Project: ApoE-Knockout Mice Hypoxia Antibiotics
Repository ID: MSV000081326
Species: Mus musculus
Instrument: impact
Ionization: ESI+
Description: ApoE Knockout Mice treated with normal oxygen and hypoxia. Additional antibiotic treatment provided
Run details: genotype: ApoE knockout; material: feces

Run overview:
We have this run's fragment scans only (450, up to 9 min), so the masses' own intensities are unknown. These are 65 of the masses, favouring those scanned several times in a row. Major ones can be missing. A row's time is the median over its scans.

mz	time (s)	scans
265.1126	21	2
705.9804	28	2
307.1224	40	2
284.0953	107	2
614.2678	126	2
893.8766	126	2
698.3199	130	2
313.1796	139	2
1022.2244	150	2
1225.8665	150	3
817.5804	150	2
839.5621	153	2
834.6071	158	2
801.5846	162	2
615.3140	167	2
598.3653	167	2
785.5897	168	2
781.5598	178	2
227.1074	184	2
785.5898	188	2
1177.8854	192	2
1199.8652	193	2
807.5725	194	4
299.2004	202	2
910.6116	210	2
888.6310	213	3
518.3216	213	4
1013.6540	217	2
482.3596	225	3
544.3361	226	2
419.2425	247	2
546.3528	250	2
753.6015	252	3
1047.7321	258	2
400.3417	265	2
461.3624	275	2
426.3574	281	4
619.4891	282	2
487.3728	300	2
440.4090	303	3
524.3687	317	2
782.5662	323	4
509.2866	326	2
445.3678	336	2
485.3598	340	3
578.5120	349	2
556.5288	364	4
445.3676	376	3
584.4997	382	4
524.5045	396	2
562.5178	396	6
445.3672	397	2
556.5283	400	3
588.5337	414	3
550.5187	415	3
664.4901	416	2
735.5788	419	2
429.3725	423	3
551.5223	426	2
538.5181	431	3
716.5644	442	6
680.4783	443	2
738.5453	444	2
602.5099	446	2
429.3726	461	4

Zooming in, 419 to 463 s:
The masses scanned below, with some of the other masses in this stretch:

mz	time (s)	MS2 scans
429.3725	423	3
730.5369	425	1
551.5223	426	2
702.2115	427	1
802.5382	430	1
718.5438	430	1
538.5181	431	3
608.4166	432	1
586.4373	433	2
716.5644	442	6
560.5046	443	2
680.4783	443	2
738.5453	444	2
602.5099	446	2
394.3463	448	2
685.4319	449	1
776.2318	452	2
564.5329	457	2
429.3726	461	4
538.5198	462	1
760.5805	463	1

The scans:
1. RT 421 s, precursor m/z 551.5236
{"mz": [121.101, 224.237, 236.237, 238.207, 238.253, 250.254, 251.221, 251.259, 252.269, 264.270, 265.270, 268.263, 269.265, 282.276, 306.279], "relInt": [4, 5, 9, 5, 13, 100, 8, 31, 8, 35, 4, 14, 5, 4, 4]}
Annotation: A weak lead: Cer 35:2;O2, C35H67NO3, [M+H]+. The selected precursor is its M+1 isotope peak. Estimated probability 0.67.

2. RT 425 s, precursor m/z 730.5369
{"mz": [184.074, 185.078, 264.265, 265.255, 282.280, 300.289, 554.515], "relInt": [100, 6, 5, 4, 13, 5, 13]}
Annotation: Likely formula C40H76NO8P ([M+H]+, ion C40H77NO8P+). Estimated probability 0.76. Likely class: Glycerophospholipids. A better scan would help confirm this.
Fragment ions:
  m/z 554.515 C34H68NO4+
  m/z 300.289 C18H38NO2+
  m/z 282.280 C18H36NO+
  m/z 265.255 C18H33O+
  m/z 184.074 C5H15NO4P+

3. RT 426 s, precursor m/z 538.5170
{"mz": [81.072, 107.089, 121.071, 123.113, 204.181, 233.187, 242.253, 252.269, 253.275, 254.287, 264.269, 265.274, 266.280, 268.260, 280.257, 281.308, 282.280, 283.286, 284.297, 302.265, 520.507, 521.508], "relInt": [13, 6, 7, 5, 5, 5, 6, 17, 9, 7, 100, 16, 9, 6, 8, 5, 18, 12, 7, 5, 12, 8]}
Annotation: The fragments point to ceramide: Cer 18:1;O2/16:0, C34H67NO3, [M+H]+. Double-bond positions are not determined.
Fragment ions:
  m/z 520.507 C34H66NO2+
  m/z 284.297 C18H38NO+
  m/z 282.280 C18H36NO+
  m/z 264.269 C18H34N+
  m/z 252.269 C17H34N+

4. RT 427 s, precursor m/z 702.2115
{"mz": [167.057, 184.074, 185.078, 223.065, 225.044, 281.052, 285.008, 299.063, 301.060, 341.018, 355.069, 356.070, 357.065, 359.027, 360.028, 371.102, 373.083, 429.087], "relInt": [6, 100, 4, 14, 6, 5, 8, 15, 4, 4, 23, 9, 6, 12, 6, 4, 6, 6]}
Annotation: Reads as siloxane background ion. Estimated probability 0.95.

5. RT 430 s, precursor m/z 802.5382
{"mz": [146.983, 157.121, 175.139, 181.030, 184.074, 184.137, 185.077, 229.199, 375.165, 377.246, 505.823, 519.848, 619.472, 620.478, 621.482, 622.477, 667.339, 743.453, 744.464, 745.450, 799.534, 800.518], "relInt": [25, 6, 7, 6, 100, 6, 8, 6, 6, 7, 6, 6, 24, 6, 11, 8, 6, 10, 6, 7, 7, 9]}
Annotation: Probably PC 38:8, C46H76NO8P, as [M+H]+. Estimated probability 0.77.
Fragment ions:
  m/z 744.464 C42H67NO8P+
  m/z 184.074 C5H15NO4P+

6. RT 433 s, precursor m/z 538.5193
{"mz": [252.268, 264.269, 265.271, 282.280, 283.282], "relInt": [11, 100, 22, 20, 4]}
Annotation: Level 3: Cer 18:1;O2/16:0 | C34H67NO3 | [M+H]+.
Fragment ions:
  m/z 282.280 C18H36NO+
  m/z 264.269 C18H34N+
  m/z 252.268 C17H34N+

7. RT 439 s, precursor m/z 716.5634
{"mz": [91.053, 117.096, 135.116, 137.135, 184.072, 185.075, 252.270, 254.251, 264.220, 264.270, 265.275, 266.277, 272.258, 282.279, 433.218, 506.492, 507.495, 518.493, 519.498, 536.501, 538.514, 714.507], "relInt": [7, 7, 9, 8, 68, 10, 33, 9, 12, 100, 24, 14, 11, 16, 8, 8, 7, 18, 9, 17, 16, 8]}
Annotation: Neutral losses: C6H12O6 to 536.501. Formula: undetermined. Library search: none.

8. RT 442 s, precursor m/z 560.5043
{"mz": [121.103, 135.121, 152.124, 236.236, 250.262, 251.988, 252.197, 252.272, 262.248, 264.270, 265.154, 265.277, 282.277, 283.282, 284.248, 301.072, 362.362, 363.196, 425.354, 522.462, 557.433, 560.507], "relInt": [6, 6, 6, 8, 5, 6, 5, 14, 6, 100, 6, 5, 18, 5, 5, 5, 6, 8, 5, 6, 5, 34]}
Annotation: Lipid Cer 36:4;O2 (C36H65NO3, [M+H]+); chains and positions are not fixed. A better scan would help confirm this. Estimated probability 0.92.
Fragment ions:
  m/z 560.507 C36H66NO3+ (precursor)
  m/z 264.270 C18H34N+
  m/z 252.197 C15H26NO2+

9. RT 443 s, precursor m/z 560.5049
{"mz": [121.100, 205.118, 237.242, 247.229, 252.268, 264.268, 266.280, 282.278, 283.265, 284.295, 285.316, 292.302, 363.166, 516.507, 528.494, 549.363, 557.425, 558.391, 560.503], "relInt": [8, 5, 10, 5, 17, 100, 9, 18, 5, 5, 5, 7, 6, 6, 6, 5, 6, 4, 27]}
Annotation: Lipid Cer 36:4;O2 (C36H65NO3, [M+H]+); chains and positions are not fixed. Estimated probability 0.98.
Fragment ions:
  m/z 560.503 C36H66NO3+ (precursor)
  m/z 292.302 C20H38N+
  m/z 285.316 C19H41O+
  m/z 284.295 C18H38NO+
  m/z 283.265 C18H35O2+
  m/z 264.268 C18H34N+
  m/z 252.268 C17H34N+
  m/z 247.229 C14H31O3+

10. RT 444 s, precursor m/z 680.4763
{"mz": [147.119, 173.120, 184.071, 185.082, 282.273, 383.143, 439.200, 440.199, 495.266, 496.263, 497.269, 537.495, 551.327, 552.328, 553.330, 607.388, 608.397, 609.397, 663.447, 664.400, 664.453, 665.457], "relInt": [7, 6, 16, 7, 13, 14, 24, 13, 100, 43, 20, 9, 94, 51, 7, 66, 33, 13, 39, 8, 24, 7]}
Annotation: Ion formula probably C42H67NO4P+. Estimated probability 0.86.
Fragment ions:
  m/z 664.453 C41H63NO4P+
  m/z 609.397 C37H56NO4P+•
  m/z 608.397 C38H57O4P+•
  m/z 552.328 C33H47NO4P+
  m/z 551.327 C34H48O4P+
  m/z 496.263 C29H39NO4P+
  m/z 495.266 C30H40O4P+
  m/z 440.199 C25H31NO4P+
  m/z 383.143 C22H24O4P+

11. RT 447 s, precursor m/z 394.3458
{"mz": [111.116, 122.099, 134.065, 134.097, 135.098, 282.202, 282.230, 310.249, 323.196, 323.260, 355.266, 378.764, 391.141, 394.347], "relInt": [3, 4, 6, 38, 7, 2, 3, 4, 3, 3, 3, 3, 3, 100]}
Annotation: Tentatively DODPA, CC(C)(C)CC(C)(C)c1ccc(Nc2ccc(C(C)(C)CC(C)(C)C)cc2)cc1 (C28H43N, [M+H]+). A better scan would help confirm this. Estimated probability 0.65.
Fragment ions:
  m/z 394.347 C28H44N+ (precursor)
  m/z 134.097 C9H12N+
Ranked candidates for C28H43N [M+H]+:
  DODPA, CC(C)(C)CC(C)(C)c1ccc(Nc2ccc(C(C)(C)CC(C)(C)C)cc2)cc1 (0.65)
  CCC(C)CC(C)(C)c1ccc(Nc2ccc(C(C)(C)CC(C)(C)C)cc2)cc1 (0.05)
  none of these (0.30)

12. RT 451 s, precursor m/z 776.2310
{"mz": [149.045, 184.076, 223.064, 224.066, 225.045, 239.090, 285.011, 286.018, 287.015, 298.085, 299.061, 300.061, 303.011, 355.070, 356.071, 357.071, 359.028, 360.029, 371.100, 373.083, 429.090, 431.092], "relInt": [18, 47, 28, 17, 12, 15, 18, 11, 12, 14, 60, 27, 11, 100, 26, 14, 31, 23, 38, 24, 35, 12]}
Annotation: Reads as siloxane background ion. A better scan would help confirm this. Estimated probability 0.90.

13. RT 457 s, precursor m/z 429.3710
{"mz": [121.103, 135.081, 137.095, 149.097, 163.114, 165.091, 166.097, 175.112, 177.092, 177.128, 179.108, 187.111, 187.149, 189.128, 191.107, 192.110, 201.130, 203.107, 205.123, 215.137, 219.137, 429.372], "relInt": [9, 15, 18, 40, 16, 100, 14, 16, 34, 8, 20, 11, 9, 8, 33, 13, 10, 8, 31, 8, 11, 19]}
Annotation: Ion formula probably C29H49O2+. Estimated probability 0.84.
Fragment ions:
  m/z 429.372 C29H49O2+ (precursor)
  m/z 219.137 C14H19O2+
  m/z 205.123 C13H17O2+
  m/z 203.107 C13H15O2+
  m/z 191.107 C12H15O2+
  m/z 189.128 C13H17O+
  m/z 187.149 C14H19+
  m/z 187.111 C13H15O+
  m/z 179.108 C11H15O2+
  m/z 177.128 C12H17O+
  m/z 177.092 C11H13O2+
  m/z 175.112 C12H15O+
  m/z 165.091 C10H13O2+
  m/z 149.097 C10H13O+
  m/z 135.081 C9H11O+
  m/z 121.103 C9H13+
Ranked candidates:
  C=C(C)CCCC(C)CCCC(C)CCCC1(C)CCc2c(C)c(O)c(C)c(C)c2O1 as [M+H]+ (0.28)
  Tocopherylquinone, CC1=C(C)C(=O)C(CCC(C)(O)CCCC(C)CCCC(C)CCCC(C)C)=C(C)C1=O as [M+H-H2O]+ (0.04)
  Cc1c(O)c(C)c2c(c1CO)OC(C)(CCCC(C)CCCC(C)CCCC(C)C)CC2 as [M+H-H2O]+ (0.04)
  none of these (0.64)

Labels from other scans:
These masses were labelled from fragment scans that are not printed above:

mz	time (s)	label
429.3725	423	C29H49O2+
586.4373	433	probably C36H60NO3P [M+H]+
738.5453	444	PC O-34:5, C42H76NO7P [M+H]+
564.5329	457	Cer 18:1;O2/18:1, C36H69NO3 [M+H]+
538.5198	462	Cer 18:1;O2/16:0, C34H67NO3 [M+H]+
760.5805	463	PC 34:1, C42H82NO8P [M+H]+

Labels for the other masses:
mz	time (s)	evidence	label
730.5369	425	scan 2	probably C40H76NO8P [M+H]+
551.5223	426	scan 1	perhaps an isotope peak of C35H68NO3+
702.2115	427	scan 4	probably a siloxane background ion
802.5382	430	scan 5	likely PC 38:8, C46H76NO8P [M+H]+
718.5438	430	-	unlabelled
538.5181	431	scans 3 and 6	Cer 18:1;O2/16:0, C34H67NO3 [M+H]+
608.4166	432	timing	probably [M+Na]+ of the molecule that gives 586.4373 (C36H60NO3P)
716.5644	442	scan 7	unlabelled
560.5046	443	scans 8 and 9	likely Cer 36:4;O2, C36H65NO3 [M+H]+
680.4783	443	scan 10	tentatively C42H67NO4P+
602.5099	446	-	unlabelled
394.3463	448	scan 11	tentatively DODPA, C28H43N [M+H]+, usually a lab contaminant
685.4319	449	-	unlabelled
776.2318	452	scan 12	probably a siloxane background ion
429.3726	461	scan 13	tentatively C29H49O2+

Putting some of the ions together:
- At 433 s, 2 masses probably come from one molecule, C36H60NO3P: 586.4373 [M+H]+ and 608.4166 [M+Na]+.